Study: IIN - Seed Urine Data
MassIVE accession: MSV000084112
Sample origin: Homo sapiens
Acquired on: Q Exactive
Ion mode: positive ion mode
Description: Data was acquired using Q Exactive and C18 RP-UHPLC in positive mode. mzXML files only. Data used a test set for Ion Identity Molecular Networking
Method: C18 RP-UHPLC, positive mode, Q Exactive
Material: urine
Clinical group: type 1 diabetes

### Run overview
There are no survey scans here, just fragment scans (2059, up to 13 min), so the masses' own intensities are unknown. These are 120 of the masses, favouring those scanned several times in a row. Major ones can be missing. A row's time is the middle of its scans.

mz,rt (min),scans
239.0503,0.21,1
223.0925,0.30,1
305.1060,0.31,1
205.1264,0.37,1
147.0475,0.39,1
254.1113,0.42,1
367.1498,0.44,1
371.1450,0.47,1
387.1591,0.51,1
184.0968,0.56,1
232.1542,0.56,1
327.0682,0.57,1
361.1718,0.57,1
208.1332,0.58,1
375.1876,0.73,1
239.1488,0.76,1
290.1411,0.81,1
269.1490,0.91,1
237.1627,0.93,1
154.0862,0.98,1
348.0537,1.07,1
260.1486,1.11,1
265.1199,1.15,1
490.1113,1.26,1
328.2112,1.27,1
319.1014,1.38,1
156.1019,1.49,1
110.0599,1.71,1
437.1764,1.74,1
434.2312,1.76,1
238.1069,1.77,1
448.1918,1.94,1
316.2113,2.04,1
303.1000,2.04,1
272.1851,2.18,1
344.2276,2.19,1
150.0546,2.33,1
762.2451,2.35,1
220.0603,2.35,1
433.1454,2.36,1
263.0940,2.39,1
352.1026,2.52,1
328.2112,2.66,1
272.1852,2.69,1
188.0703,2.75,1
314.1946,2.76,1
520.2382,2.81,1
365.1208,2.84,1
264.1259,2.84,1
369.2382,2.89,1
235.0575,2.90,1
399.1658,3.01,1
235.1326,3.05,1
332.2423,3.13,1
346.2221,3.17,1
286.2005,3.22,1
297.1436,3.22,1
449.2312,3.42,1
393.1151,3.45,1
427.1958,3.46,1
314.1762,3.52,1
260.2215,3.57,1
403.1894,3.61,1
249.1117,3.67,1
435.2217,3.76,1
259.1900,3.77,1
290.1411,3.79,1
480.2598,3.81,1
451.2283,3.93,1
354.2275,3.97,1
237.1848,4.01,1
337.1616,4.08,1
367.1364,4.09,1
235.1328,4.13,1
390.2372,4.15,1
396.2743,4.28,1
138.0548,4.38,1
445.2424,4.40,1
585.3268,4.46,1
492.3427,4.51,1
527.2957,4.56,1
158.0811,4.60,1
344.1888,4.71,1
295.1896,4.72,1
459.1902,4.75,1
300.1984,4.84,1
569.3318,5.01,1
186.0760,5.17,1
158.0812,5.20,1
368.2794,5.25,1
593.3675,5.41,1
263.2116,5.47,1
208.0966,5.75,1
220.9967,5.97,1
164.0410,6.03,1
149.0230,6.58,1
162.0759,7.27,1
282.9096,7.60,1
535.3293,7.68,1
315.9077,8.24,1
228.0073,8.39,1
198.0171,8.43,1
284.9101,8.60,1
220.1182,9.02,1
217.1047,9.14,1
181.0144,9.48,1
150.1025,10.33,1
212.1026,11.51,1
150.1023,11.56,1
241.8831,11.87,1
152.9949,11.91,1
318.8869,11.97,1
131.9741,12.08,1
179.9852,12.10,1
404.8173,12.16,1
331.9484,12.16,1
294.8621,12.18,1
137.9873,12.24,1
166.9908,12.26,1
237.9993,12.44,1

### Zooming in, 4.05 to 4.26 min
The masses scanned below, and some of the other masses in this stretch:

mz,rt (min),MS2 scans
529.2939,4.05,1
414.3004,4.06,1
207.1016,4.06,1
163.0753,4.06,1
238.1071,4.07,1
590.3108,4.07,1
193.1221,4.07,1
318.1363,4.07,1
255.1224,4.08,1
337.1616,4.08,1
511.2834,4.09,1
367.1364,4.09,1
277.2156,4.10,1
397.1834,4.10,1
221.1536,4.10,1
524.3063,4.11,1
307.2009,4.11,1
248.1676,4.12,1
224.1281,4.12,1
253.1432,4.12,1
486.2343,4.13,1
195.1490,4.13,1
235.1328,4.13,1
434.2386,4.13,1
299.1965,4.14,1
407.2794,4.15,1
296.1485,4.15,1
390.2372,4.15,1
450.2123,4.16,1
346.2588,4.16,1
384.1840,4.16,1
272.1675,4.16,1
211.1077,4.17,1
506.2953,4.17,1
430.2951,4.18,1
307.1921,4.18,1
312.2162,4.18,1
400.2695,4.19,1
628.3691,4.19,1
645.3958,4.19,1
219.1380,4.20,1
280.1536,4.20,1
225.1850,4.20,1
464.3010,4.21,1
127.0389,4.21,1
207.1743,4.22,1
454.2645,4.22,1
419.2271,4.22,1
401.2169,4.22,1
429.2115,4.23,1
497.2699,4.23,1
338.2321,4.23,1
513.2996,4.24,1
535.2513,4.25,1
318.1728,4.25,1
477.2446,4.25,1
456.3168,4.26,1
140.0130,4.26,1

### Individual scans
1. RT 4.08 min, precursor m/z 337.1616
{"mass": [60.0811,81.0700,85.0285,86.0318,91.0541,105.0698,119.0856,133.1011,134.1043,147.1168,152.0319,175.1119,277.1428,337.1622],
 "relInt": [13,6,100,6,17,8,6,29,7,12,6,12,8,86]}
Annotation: Ion C16H26NaO6+, likely [M+Na]+ of C16H26O6; structure open. This ion alone may not settle the call.
Peak assignments:
m/z 337.1622 precursor
m/z 277.1428 C16H21O4+
m/z 175.1119 C12H15O+
m/z 147.1168 C11H15+ (C5H11NaO6 lost)
m/z 133.1011 C10H13+
m/z 119.0856 C9H11+
m/z 105.0698 C8H9+
m/z 91.0541 C7H7+
m/z 85.0285 C4H5O2+
m/z 81.0700 C6H9+

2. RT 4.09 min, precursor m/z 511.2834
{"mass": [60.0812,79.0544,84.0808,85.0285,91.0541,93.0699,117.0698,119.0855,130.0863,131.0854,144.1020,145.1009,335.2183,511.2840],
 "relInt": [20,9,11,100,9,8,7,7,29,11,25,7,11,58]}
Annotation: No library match. Ranked ion formulas (unconfirmed): C26H43N2O6S+ 0.42. Small ions: 145.1009 C11H13+, 144.1020 C7H14NO2+, 131.0854 C10H11+, 130.0863 C6H12NO2+, 119.0855 C9H11+, 117.0698 C9H9+, 93.0699 C7H9+, 91.0541 C7H7+, 85.0285 C4H5O2+, 84.0808 C5H10N+, 79.0544 C6H7+, 60.0812 C3H10N+.

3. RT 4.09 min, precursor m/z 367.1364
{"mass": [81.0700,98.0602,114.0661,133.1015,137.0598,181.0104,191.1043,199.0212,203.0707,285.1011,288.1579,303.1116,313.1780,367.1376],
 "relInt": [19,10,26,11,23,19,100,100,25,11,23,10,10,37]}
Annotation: Tentative composition C16H24NaO8+.
Peak assignments:
m/z 367.1376 precursor
m/z 199.0212 C6H8NaO6+ (C10H16O2 lost)
m/z 191.1043 C10H16NaO2+ (C6H8O6 lost)
m/z 181.0104 C6H6NaO5+ (C10H18O3 lost)
m/z 137.0598 C8H9O2+
m/z 133.1015 C10H13+
m/z 81.0700 C6H9+

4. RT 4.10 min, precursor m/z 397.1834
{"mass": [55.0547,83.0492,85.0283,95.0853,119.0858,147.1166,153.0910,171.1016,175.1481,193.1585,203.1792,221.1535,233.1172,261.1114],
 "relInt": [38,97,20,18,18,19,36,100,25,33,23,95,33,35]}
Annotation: Ion C18H30NaO8+, likely [M+Na]+ of C18H30O8; structure open. This scan alone may not settle the call.
Peak assignments:
m/z 261.1114 C15H17O4+
m/z 221.1535 C14H21O2+ (C4H9NaO6 lost)
m/z 203.1792 C15H23+ (C3H7NaO8 lost)
m/z 193.1585 C13H21O+
m/z 175.1481 C13H19+
m/z 171.1016 C9H15O3+
m/z 153.0910 C9H13O2+
m/z 147.1166 C11H15+
m/z 119.0858 C9H11+
m/z 95.0853 C7H11+
m/z 85.0283 C4H5O2+
m/z 83.0492 C5H7O+
m/z 55.0547 C4H7+

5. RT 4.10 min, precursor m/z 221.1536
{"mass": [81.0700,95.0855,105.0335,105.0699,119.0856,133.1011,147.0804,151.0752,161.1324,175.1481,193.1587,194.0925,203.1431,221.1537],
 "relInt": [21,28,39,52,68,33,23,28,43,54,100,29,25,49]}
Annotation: Composition C14H21O2+; not identified further.
Peak assignments:
m/z 221.1537 precursor
m/z 203.1431 C14H19O+ (H2O lost)
m/z 193.1587 C13H21O+ (CO lost)
m/z 175.1481 C13H19+ (CH2O2 lost)
m/z 161.1324 C12H17+ (C2H4O2 lost)
m/z 151.0752 C9H11O2+ (C5H10 lost)
m/z 147.0804 C10H11O+ (C4H10O lost)
m/z 133.1011 C10H13+ (C4H8O2 lost)
m/z 119.0856 C9H11+ (C5H10O2 lost)
m/z 105.0699 C8H9+ (C6H12O2 lost)
m/z 105.0335 C7H5O+ (C7H16O lost)
m/z 95.0855 C7H11+ (C7H10O2 lost)
m/z 81.0700 C6H9+ (C8H12O2 lost)

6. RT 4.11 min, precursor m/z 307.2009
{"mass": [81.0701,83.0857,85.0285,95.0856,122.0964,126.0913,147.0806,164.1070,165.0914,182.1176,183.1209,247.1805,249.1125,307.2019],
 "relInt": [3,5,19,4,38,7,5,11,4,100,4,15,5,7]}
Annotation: Tentative composition C17H27N2O3+.
Peak assignments:
m/z 307.2019 precursor
m/z 247.1805 C15H23N2O+ (C2H4O2 lost)
m/z 182.1176 C10H16NO2+ (C7H11NO lost)
m/z 165.0914 C10H13O2+ (C7H14N2O lost)
m/z 164.1070 C10H14NO+ (C7H13NO2 lost)
m/z 147.0806 C10H11O+ (C7H16N2O2 lost)
m/z 126.0913 C7H12NO+ (C10H15NO2 lost)
m/z 122.0964 C8H12N+ (C9H15NO3 lost)
m/z 85.0285 C4H5O2+
m/z 83.0857 C6H11+

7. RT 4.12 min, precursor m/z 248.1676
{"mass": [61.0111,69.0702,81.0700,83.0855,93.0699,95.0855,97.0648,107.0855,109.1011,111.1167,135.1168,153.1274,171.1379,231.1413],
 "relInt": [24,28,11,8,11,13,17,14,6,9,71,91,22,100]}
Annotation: Composition C12H26NO2S+; not identified further.
Peak assignments:
m/z 231.1413 C12H23O2S+ (NH3 lost)
m/z 171.1379 C10H19O2+ (C2H7NS lost)
m/z 153.1274 C10H17O+
m/z 135.1168 C10H15+
m/z 111.1167 C8H15+ (C4H11NO2S lost)
m/z 109.1011 C8H13+
m/z 107.0855 C8H11+
m/z 97.0648 C6H9O+
m/z 95.0855 C7H11+
m/z 93.0699 C7H9+
m/z 83.0855 C6H11+ (C6H15NO2S lost)
m/z 81.0700 C6H9+
m/z 69.0702 C5H9+ (C7H17NO2S lost)
m/z 61.0111 C2H5S+ (C10H21NO2 lost)

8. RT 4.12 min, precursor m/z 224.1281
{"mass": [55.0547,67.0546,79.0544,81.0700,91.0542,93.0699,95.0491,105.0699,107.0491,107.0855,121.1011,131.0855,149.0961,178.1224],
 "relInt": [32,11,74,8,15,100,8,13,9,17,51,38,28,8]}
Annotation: Composition C12H18NO3+; not identified further. Class: Carboxylic acids and derivatives.
Peak assignments:
m/z 178.1224 C11H16NO+ (CH2O2 lost)
m/z 149.0961 C10H13O+ (C2H5NO2 lost)
m/z 131.0855 C10H11+ (C2H7NO3 lost)
m/z 121.1011 C9H13+ (C3H5NO3 lost)
m/z 107.0855 C8H11+ (C4H7NO3 lost)
m/z 107.0491 C7H7O+ (C5H11NO2 lost)
m/z 105.0699 C8H9+ (C4H9NO3 lost)
m/z 95.0491 C6H7O+ (C6H11NO2 lost)
m/z 93.0699 C7H9+ (C5H9NO3 lost)
m/z 91.0542 C7H7+ (C5H11NO3 lost)
m/z 81.0700 C6H9+ (C6H9NO3 lost)
m/z 79.0544 C6H7+ (C6H11NO3 lost)
m/z 67.0546 C5H7+ (C7H11NO3 lost)
m/z 55.0547 C4H7+ (C8H11NO3 lost)

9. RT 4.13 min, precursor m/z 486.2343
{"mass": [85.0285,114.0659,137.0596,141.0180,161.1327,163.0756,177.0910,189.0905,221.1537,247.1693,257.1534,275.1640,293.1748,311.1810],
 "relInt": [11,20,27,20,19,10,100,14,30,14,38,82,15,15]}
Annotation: Ion C23H36NO10+, likely [M+NH4]+ of C23H32O10; structure open.
Peak assignments:
m/z 293.1748 C17H25O4+ (C6H11NO6 lost)
m/z 275.1640 C17H23O3+
m/z 257.1534 C17H21O2+
m/z 247.1693 C16H23O2+
m/z 221.1537 C14H21O2+
m/z 189.0905 C12H13O2+
m/z 177.0910 C11H13O2+
m/z 163.0756 C10H11O2+
m/z 161.1327 C12H17+
m/z 141.0180 C6H5O4+
m/z 137.0596 C8H9O2+
m/z 85.0285 C4H5O2+

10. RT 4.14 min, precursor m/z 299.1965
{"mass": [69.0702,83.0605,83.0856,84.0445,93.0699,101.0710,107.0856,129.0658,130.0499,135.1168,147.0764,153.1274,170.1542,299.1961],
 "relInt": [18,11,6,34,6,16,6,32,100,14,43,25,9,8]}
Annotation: Composition C15H27N2O4+; not identified further. Class: Carboxylic acids and derivatives.
Peak assignments:
m/z 299.1961 precursor
m/z 170.1542 C10H20NO+ (C5H7NO3 lost)
m/z 153.1274 C10H17O+ (C5H10N2O3 lost)
m/z 147.0764 C5H11N2O3+ (C10H16O lost)
m/z 135.1168 C10H15+ (C5H12N2O4 lost)
m/z 130.0499 C5H8NO3+ (C10H19NO lost)
m/z 129.0658 C5H9N2O2+ (C10H18O2 lost)
m/z 107.0856 C8H11+ (C7H16N2O4 lost)
m/z 101.0710 C4H9N2O+ (C11H18O3 lost)
m/z 93.0699 C7H9+
m/z 84.0445 C4H6NO+
m/z 83.0856 C6H11+
m/z 83.0605 C4H7N2+
m/z 69.0702 C5H9+

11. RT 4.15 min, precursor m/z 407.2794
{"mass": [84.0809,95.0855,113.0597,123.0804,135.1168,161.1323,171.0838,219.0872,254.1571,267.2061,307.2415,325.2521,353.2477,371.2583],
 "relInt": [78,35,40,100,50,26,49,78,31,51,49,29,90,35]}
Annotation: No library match. No confident formula. Losses from the precursor: 2 H2O to 371.2583, 3 H2O to 353.2477. Small ions: 161.1323 C12H17+, 135.1168 C10H15+, 123.0804 C8H11O+, 113.0597 C6H9O2+, 95.0855 C7H11+, 84.0809 C5H10N+.

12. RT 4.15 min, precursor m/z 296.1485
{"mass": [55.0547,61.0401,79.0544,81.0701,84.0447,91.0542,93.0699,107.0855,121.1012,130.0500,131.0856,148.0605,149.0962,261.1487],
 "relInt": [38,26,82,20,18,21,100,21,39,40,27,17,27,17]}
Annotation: Ion C15H22NO5+, likely [M+H]+ of C15H21NO5; structure open. Class: Carboxylic acids and derivatives.
Peak assignments:
m/z 149.0962 C10H13O+ (C5H9NO4 lost)
m/z 148.0605 C5H10NO4+ (C10H12O lost)
m/z 131.0856 C10H11+ (C5H11NO5 lost)
m/z 130.0500 C5H8NO3+ (C10H14O2 lost)
m/z 121.1012 C9H13+ (C6H9NO5 lost)
m/z 107.0855 C8H11+ (C7H11NO5 lost)
m/z 93.0699 C7H9+
m/z 91.0542 C7H7+
m/z 84.0447 C4H6NO+
m/z 81.0701 C6H9+
m/z 79.0544 C6H7+
m/z 55.0547 C4H7+

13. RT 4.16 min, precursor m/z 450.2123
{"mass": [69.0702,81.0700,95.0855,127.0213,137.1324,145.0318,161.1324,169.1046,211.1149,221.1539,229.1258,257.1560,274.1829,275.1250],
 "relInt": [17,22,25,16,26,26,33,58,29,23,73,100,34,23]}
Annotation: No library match. No confident formula. Small ions: 161.1324 C12H17+, 137.1324 C10H17+, 95.0855 C7H11+, 81.0700 C6H9+, 69.0702 C5H9+.

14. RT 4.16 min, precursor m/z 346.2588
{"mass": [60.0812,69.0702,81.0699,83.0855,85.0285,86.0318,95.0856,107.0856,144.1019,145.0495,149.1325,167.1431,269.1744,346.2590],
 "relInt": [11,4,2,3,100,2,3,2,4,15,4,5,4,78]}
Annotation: Lipid: CAR 11:0;O (C18H35NO5, [M+H]+). The places of the oxygens and of any double bond are not determined.
Peak assignments:
m/z 346.2590 precursor
m/z 167.1431 C11H19O+ (C7H17NO4 lost)
m/z 149.1325 C11H17+
m/z 145.0495 C6H9O4+
m/z 85.0285 C4H5O2+
m/z 60.0812 C3H10N+

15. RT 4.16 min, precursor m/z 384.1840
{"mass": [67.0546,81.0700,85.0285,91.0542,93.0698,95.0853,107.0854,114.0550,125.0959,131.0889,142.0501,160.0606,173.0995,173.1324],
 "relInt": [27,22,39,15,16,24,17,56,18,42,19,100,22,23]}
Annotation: Tentative composition C19H30NO5S+. This ion alone may not settle the call.
Peak assignments:
m/z 173.1324 C13H17+
m/z 173.0995 C9H17OS+
m/z 160.0606 C6H10NO4+
m/z 142.0501 C6H8NO3+
m/z 131.0889 C7H15S+
m/z 125.0959 C8H13O+
m/z 114.0550 C5H8NO2+
m/z 107.0854 C8H11+
m/z 95.0853 C7H11+
m/z 93.0698 C7H9+
m/z 91.0542 C7H7+
m/z 85.0285 C4H5O2+
m/z 81.0700 C6H9+
m/z 67.0546 C5H7+

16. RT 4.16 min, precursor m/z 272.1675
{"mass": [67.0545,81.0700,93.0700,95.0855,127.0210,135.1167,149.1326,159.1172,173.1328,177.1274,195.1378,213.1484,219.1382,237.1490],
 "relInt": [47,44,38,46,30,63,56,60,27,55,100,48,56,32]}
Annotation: Composition C14H26NO2S+; not identified further. This scan alone may not settle the call.
Peak assignments:
m/z 195.1378 C12H19O2+ (C2H7NS lost)
m/z 177.1274 C12H17O+
m/z 173.1328 C13H17+
m/z 159.1172 C12H15+
m/z 149.1326 C11H17+ (C3H9NO2S lost)
m/z 135.1167 C10H15+ (C4H11NO2S lost)
m/z 127.0210 C6H7OS+ (C8H19NO lost)
m/z 95.0855 C7H11+ (C7H15NO2S lost)
m/z 93.0700 C7H9+ (C7H17NO2S lost)
m/z 81.0700 C6H9+ (C8H17NO2S lost)
m/z 67.0545 C5H7+

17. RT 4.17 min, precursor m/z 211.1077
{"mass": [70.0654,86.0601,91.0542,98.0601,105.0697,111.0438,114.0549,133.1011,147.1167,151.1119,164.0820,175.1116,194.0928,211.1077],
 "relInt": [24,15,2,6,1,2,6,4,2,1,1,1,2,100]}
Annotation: [M+H]+ of C10H14N2O3; a weak lead is Cyclic-Pro-hyp, O=C1C2CC(O)CN2C(=O)C2CCCN12 or something close to it. Class: Carboxylic acids and derivatives.
Peak assignments:
m/z 211.1077 precursor
m/z 114.0549 C5H8NO2+ (C5H7NO lost)
m/z 111.0438 C6H7O2+ (C4H8N2O lost)
m/z 105.0697 C8H9+ (C2H6N2O3 lost)
m/z 98.0601 C5H8NO+ (C5H7NO2 lost)
m/z 91.0542 C7H7+ (C3H8N2O3 lost)
m/z 86.0601 C4H8NO+ (C6H7NO2 lost)
m/z 70.0654 C4H8N+ (C6H7NO3 lost)

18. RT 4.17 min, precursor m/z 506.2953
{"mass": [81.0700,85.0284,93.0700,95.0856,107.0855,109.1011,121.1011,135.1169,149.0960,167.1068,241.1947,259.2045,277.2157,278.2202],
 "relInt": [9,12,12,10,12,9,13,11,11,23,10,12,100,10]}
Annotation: Ion C24H44NO10+, likely [M+NH4]+ of C24H40O10; structure open. Class: Fatty Acyls.
Peak assignments:
m/z 277.2157 C18H29O2+
m/z 259.2045 C18H27O+
m/z 241.1947 C18H25+
m/z 167.1068 C10H15O2+
m/z 149.0960 C10H13O+
m/z 135.1169 C10H15+
m/z 121.1011 C9H13+
m/z 109.1011 C8H13+
m/z 107.0855 C8H11+
m/z 95.0856 C7H11+
m/z 93.0700 C7H9+
m/z 85.0284 C4H5O2+
m/z 81.0700 C6H9+

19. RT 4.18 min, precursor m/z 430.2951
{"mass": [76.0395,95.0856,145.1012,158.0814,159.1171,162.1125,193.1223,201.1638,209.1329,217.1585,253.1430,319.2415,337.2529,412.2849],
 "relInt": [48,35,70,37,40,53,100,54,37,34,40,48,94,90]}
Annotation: Composition C26H40NO4+; not identified further. Class: Steroids and steroid derivatives.
Peak assignments:
m/z 412.2849 C26H38NO3+ (H2O lost)
m/z 337.2529 C24H33O+ (C2H7NO3 lost)
m/z 319.2415 C24H31+
m/z 253.1430 C14H21O4+ (C12H19N lost)
m/z 217.1585 C15H21O+
m/z 209.1329 C16H17+
m/z 201.1638 C15H21+
m/z 193.1223 C12H17O2+
m/z 162.1125 C7H16NO3+
m/z 159.1171 C12H15+
m/z 158.0814 C7H12NO3+
m/z 145.1012 C11H13+
m/z 95.0856 C7H11+
m/z 76.0395 C2H6NO2+

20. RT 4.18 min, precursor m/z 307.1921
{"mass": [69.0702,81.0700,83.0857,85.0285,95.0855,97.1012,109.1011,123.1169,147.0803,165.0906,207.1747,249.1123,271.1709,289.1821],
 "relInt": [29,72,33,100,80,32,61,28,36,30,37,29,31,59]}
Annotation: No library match. No confident formula. Losses from the precursor: H2O to 289.1821, 2 H2O to 271.1709. Small ions: 123.1169 C9H15+, 109.1011 C8H13+, 97.1012 C7H13+, 95.0855 C7H11+, 85.0285 C4H5O2+, 83.0857 C6H11+, 81.0700 C6H9+, 69.0702 C5H9+.

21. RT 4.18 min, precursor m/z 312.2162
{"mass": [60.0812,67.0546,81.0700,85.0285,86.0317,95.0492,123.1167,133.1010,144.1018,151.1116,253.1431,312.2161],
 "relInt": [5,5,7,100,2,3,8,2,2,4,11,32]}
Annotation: CAR 10:2, C17H29NO4, [M+H]+; acylcarnitine by its class-specific fragments.
Peak assignments:
m/z 312.2161 precursor
m/z 253.1431 C14H21O4+ (C3H9N lost)
m/z 151.1116 C10H15O+ (C7H15NO3 lost)
m/z 123.1167 C9H15+ (C8H15NO4 lost)
m/z 85.0285 C4H5O2+
m/z 81.0700 C6H9+
m/z 67.0546 C5H7+
m/z 60.0812 C3H10N+

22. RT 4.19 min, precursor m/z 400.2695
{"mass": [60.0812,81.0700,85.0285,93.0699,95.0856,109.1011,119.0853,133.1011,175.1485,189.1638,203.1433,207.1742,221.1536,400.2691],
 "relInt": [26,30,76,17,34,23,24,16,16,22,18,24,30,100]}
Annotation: CAR 14:2;O2, C21H37NO6, [M+H]+; acylcarnitine by its class-specific fragments.
Peak assignments:
m/z 400.2691 precursor
m/z 221.1536 C14H21O2+ (C7H17NO4 lost)
m/z 207.1742 C14H23O+ (C7H15NO5 lost)
m/z 203.1433 C14H19O+
m/z 189.1638 C14H21+
m/z 175.1485 C13H19+
m/z 133.1011 C10H13+
m/z 119.0853 C9H11+
m/z 109.1011 C8H13+
m/z 95.0856 C7H11+
m/z 93.0699 C7H9+
m/z 85.0285 C4H5O2+
m/z 81.0700 C6H9+
m/z 60.0812 C3H10N+

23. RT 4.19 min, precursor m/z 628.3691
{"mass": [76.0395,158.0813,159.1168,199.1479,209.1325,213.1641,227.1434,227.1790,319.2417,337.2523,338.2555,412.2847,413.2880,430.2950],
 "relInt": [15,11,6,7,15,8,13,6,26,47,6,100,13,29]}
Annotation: Ion C32H54NO11+, likely [M+H]+ of C32H53NO11; structure open. Class: Steroids and steroid derivatives.
Possible structures for C32H53NO11 [M+H]+ (probability):
CC(CCC(=O)NCC(=O)O)C1CCC2C3C(O)CC4CC(OC5OC(CO)C(O)C(O)C5O)CCC4(C)C3CC(O)C12C (in silico) 0.08
CC(CCC(=O)NCC(=O)O)C1CCC2C3C(O)CC4CC(O)CCC4(C)C3CC(OC3OC(CO)C(O)C(O)C3O)C12C (in silico) 0.03
not listed 0.89
Peak assignments:
m/z 430.2950 C26H40NO4+ (C6H14O7 lost)
m/z 337.2523 C24H33O+
m/z 319.2417 C24H31+
m/z 227.1790 C17H23+
m/z 227.1434 C16H19O+
m/z 213.1641 C16H21+
m/z 209.1325 C16H17+
m/z 199.1479 C15H19+
m/z 159.1168 C12H15+
m/z 158.0813 C7H12NO3+
m/z 76.0395 C2H6NO2+

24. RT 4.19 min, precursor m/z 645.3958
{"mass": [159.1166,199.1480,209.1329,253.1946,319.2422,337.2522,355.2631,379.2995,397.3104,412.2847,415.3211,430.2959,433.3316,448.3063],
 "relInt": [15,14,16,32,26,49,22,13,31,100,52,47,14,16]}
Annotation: Comes out with scan 23, and together they fit one molecule, C32H53NO11, as [M+H]+ there and [M+NH4]+ here. The ion is then C32H57N2O11+.
Peak assignments:
m/z 448.3063 C26H42NO5+ (C6H15NO6 lost)
m/z 433.3316 C27H45O4+
m/z 415.3211 C27H43O3+
m/z 337.2522 C24H33O+
m/z 319.2422 C24H31+
m/z 253.1946 C19H25+
m/z 209.1329 C16H17+
m/z 199.1480 C15H19+
m/z 159.1166 C12H15+

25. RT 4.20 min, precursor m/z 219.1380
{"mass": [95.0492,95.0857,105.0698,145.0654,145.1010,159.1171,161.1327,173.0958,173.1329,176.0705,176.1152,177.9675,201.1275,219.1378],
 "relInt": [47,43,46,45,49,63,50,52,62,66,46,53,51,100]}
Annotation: Composition C14H19O2+; not identified further.
Peak assignments:
m/z 219.1378 precursor
m/z 201.1275 C14H17O+ (H2O lost)
m/z 173.1329 C13H17+ (CH2O2 lost)
m/z 173.0958 C12H13O+ (C2H6O lost)
m/z 161.1327 C12H17+ (C2H2O2 lost)
m/z 159.1171 C12H15+ (C2H4O2 lost)
m/z 145.1010 C11H13+ (C3H6O2 lost)
m/z 145.0654 C10H9O+ (C4H10O lost)
m/z 105.0698 C8H9+ (C6H10O2 lost)
m/z 95.0857 C7H11+ (C7H8O2 lost)
m/z 95.0492 C6H7O+ (C8H12O lost)

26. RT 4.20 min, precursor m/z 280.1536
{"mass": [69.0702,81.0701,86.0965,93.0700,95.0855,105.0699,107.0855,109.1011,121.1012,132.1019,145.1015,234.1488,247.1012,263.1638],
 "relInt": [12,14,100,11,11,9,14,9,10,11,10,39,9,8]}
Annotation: Composition C15H22NO4+; not identified further. Class: Carboxylic acids and derivatives.
Peak assignments:
m/z 234.1488 C14H20NO2+ (CH2O2 lost)
m/z 145.1015 C11H13+ (C4H9NO4 lost)
m/z 132.1019 C6H14NO2+ (C9H8O2 lost)
m/z 121.1012 C9H13+ (C6H9NO4 lost)
m/z 109.1011 C8H13+ (C7H9NO4 lost)
m/z 107.0855 C8H11+ (C7H11NO4 lost)
m/z 105.0699 C8H9+ (C7H13NO4 lost)
m/z 95.0855 C7H11+ (C8H11NO4 lost)
m/z 93.0700 C7H9+ (C8H13NO4 lost)
m/z 86.0965 C5H12N+ (C10H10O4 lost)
m/z 81.0701 C6H9+ (C9H13NO4 lost)
m/z 69.0702 C5H9+

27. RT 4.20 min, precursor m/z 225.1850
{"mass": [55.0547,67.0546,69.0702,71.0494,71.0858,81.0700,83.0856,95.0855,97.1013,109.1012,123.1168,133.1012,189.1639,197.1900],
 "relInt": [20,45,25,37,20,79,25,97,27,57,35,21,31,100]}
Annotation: Composition C14H25O2+; not identified further. Class: Fatty Acyls.
Peak assignments:
m/z 197.1900 C13H25O+ (CO lost)
m/z 189.1639 C14H21+ (2 H2O lost)
m/z 123.1168 C9H15+ (C5H10O2 lost)
m/z 109.1012 C8H13+ (C6H12O2 lost)
m/z 97.1013 C7H13+ (C7H12O2 lost)
m/z 95.0855 C7H11+ (C7H14O2 lost)
m/z 83.0856 C6H11+ (C8H14O2 lost)
m/z 81.0700 C6H9+ (C8H16O2 lost)
m/z 71.0858 C5H11+ (C9H14O2 lost)
m/z 71.0494 C4H7O+ (C10H18O lost)
m/z 69.0702 C5H9+ (C9H16O2 lost)
m/z 67.0546 C5H7+ (C9H18O2 lost)
m/z 55.0547 C4H7+ (C10H18O2 lost)

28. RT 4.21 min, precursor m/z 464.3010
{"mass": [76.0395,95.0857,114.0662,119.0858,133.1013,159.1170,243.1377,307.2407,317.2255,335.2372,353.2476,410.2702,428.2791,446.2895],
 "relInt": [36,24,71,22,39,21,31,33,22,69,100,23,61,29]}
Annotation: Ion C26H42NO6+, likely [M+H]+ of C26H41NO6; structure open. Class: Steroids and steroid derivatives.
Possible structures for C26H41NO6 [M+H]+ (probability):
CC(CCC(=O)NCC(=O)O)C1CCC2C3C(O)CC4CC(O)CCC4(C)C3CC(=O)C12C (in silico) 0.10
not listed 0.90
Peak assignments:
m/z 446.2895 C26H40NO5+ (H2O lost)
m/z 428.2791 C26H38NO4+ (2 H2O lost)
m/z 410.2702 C26H36NO3+ (3 H2O lost)
m/z 353.2476 C24H33O2+
m/z 335.2372 C24H31O+
m/z 317.2255 C24H29+
m/z 307.2407 C23H31+
m/z 243.1377 C16H19O2+
m/z 159.1170 C12H15+
m/z 133.1013 C10H13+
m/z 119.0858 C9H11+
m/z 95.0857 C7H11+
m/z 76.0395 C2H6NO2+

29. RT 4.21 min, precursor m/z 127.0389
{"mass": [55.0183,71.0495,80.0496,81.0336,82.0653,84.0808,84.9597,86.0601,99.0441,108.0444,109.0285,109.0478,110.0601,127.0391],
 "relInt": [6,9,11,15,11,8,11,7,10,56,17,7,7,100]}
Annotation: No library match. No confident formula. Losses from the precursor: H2O to 109.0285, CO to 99.0441, CH2O2 to 81.0336. Small ions: 109.0285 C6H5O2+, 99.0441 C5H7O2+, 81.0336 C5H5O+, 71.0495 C4H7O+, 55.0183 C3H3O+.

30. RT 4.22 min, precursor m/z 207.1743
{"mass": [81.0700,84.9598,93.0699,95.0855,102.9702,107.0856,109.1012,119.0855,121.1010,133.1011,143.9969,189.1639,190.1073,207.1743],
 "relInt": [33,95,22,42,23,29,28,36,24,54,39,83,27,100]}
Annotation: Ion C14H23O+, likely [M+H]+ of C14H22O; structure open.
Peak assignments:
m/z 207.1743 precursor
m/z 189.1639 C14H21+ (H2O lost)
m/z 133.1011 C10H13+ (C4H10O lost)
m/z 121.1010 C9H13+ (C5H10O lost)
m/z 119.0855 C9H11+ (C5H12O lost)
m/z 109.1012 C8H13+ (C6H10O lost)
m/z 107.0856 C8H11+ (C6H12O lost)
m/z 95.0855 C7H11+ (C7H12O lost)
m/z 93.0699 C7H9+ (C7H14O lost)
m/z 81.0700 C6H9+ (C8H14O lost)

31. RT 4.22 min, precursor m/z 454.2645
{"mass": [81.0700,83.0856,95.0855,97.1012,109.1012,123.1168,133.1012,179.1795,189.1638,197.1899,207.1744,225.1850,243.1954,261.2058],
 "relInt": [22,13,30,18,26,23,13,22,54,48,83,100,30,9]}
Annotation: Ion C20H40NO10+, likely [M+NH4]+ of C20H36O10; structure open. Class: Fatty Acyls.
Peak assignments:
m/z 261.2058 C14H29O4+ (C6H11NO6 lost)
m/z 243.1954 C14H27O3+
m/z 225.1850 C14H25O2+
m/z 207.1744 C14H23O+
m/z 197.1899 C13H25O+
m/z 189.1638 C14H21+
m/z 179.1795 C13H23+
m/z 133.1012 C10H13+
m/z 123.1168 C9H15+
m/z 109.1012 C8H13+
m/z 97.1012 C7H13+
m/z 95.0855 C7H11+
m/z 83.0856 C6H11+
m/z 81.0700 C6H9+

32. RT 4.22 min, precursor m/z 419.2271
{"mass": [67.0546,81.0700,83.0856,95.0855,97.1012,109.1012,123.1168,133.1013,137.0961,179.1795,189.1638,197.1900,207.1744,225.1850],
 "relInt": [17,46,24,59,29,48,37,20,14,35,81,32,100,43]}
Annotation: Elutes with scan 31, and together they fit one molecule, C20H36O10, as [M+NH4]+ there and [M+H-H2O]+ here. So this ion is probably C20H35O9+.
Peak assignments:
m/z 225.1850 C14H25O2+ (C6H10O7 lost)
m/z 207.1744 C14H23O+
m/z 197.1900 C13H25O+
m/z 189.1638 C14H21+
m/z 179.1795 C13H23+
m/z 137.0961 C9H13O+
m/z 133.1013 C10H13+
m/z 123.1168 C9H15+
m/z 109.1012 C8H13+
m/z 97.1012 C7H13+
m/z 95.0855 C7H11+
m/z 83.0856 C6H11+
m/z 81.0700 C6H9+
m/z 67.0546 C5H7+

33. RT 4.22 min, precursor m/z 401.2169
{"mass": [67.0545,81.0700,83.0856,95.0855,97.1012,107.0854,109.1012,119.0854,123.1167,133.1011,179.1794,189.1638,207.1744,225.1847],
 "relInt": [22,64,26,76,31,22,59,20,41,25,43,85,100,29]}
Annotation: Appears at about the same time as scan 31, and the two masses fit one molecule, C20H36O10, as [M+NH4]+ there and [M+H-2H2O]+ here. So this ion is probably C20H33O8+.
Peak assignments:
m/z 225.1847 C14H25O2+ (C6H8O6 lost)
m/z 207.1744 C14H23O+ (C6H10O7 lost)
m/z 189.1638 C14H21+
m/z 179.1794 C13H23+
m/z 133.1011 C10H13+
m/z 123.1167 C9H15+
m/z 119.0854 C9H11+
m/z 109.1012 C8H13+
m/z 107.0854 C8H11+
m/z 97.1012 C7H13+
m/z 95.0855 C7H11+
m/z 83.0856 C6H11+
m/z 81.0700 C6H9+
m/z 67.0545 C5H7+

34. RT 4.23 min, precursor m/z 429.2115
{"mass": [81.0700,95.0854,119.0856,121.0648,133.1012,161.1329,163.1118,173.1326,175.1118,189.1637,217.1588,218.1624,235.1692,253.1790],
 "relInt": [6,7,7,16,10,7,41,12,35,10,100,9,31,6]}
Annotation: Ion C21H33O9+, likely [M+H]+ of C21H32O9; structure open.
Peak assignments:
m/z 253.1790 C15H25O3+ (C6H8O6 lost)
m/z 235.1692 C15H23O2+ (C6H10O7 lost)
m/z 217.1588 C15H21O+
m/z 189.1637 C14H21+
m/z 175.1118 C12H15O+
m/z 173.1326 C13H17+
m/z 163.1118 C11H15O+
m/z 161.1329 C12H17+
m/z 133.1012 C10H13+
m/z 121.0648 C8H9O+
m/z 119.0856 C9H11+
m/z 95.0854 C7H11+
m/z 81.0700 C6H9+

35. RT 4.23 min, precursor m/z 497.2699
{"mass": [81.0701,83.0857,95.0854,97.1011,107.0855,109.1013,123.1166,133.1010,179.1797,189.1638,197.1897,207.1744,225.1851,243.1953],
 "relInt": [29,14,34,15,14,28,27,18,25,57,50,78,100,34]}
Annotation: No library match. Ranked ion formulas (unconfirmed): C21H41N2O11+ 0.35. Small ions: 133.1010 C10H13+, 123.1166 C9H15+, 109.1013 C8H13+, 107.0855 C8H11+, 97.1011 C7H13+, 95.0854 C7H11+, 83.0857 C6H11+, 81.0701 C6H9+.

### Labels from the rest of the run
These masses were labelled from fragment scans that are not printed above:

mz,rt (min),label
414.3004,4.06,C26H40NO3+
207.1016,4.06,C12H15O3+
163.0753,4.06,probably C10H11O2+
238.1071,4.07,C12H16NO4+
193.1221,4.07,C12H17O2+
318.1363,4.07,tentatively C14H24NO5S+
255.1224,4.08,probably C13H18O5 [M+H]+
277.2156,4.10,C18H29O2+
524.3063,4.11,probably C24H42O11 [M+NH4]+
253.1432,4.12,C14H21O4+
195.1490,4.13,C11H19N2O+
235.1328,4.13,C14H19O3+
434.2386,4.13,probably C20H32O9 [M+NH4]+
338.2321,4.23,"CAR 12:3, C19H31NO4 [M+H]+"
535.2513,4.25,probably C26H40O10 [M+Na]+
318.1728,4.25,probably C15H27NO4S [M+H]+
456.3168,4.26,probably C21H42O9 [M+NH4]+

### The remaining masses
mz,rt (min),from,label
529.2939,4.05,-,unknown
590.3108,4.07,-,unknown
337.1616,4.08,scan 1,probably C16H26O6 [M+Na]+
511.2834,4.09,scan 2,unknown
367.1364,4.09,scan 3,tentatively C16H24NaO8+
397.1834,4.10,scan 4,probably C18H30O8 [M+Na]+
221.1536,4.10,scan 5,C14H21O2+
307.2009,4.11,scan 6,tentatively C17H27N2O3+
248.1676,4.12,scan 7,C12H26NO2S+
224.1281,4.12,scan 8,C12H18NO3+
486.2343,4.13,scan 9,probably C23H32O10 [M+NH4]+
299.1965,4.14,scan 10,C15H27N2O4+
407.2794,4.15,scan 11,unknown
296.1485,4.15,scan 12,probably C15H21NO5 [M+H]+
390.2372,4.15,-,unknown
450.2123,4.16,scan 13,unknown
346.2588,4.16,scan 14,"CAR 11:0;O, C18H35NO5 [M+H]+"
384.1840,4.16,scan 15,tentatively C19H30NO5S+
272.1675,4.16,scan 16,probably C14H26NO2S+
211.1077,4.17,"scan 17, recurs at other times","tentatively Cyclic-Pro-hyp or an isomer, C10H14N2O3 [M+H]+ (perhaps background, or a peak's tail)"
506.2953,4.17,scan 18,probably C24H40O10 [M+NH4]+
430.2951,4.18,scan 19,C26H40NO4+
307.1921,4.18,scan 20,unknown
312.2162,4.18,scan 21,"CAR 10:2, C17H29NO4 [M+H]+"
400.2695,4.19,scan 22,"CAR 14:2;O2, C21H37NO6 [M+H]+"
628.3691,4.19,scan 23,probably C32H53NO11 [M+H]+
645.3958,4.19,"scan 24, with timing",probably [M+NH4]+ of the molecule that gives 628.3691 (C32H53NO11)
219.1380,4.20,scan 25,C14H19O2+
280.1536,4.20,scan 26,C15H22NO4+
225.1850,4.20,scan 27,C14H25O2+
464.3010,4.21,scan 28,probably C26H41NO6 [M+H]+
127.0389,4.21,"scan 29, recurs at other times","unknown (perhaps background, or a peak's tail)"
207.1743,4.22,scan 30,probably C14H22O [M+H]+
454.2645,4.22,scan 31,probably C20H36O10 [M+NH4]+
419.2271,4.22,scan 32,probably C20H34O9 [M+H]+
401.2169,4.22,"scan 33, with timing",probably [M+H-H2O]+ of the molecule that gives 419.2271 (C20H34O9)
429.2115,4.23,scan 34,probably C21H32O9 [M+H]+
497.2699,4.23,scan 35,unknown
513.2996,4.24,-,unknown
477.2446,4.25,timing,probably [M+K]+ of the molecule that gives 456.3168 (C21H42O9)
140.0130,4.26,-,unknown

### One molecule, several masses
- At 4.19 min, 2 masses probably come from one molecule, C32H53NO11: 628.3691 [M+H]+ and 645.3958 [M+NH4]+.
- At 4.22 min, 2 masses probably come from one molecule, C20H34O9: 419.2271 [M+H]+ and 401.2169 [M+H-H2O]+.
- At 4.26 min, 2 masses probably come from one molecule, C21H42O9: 456.3168 [M+NH4]+ and 477.2446 [M+K]+.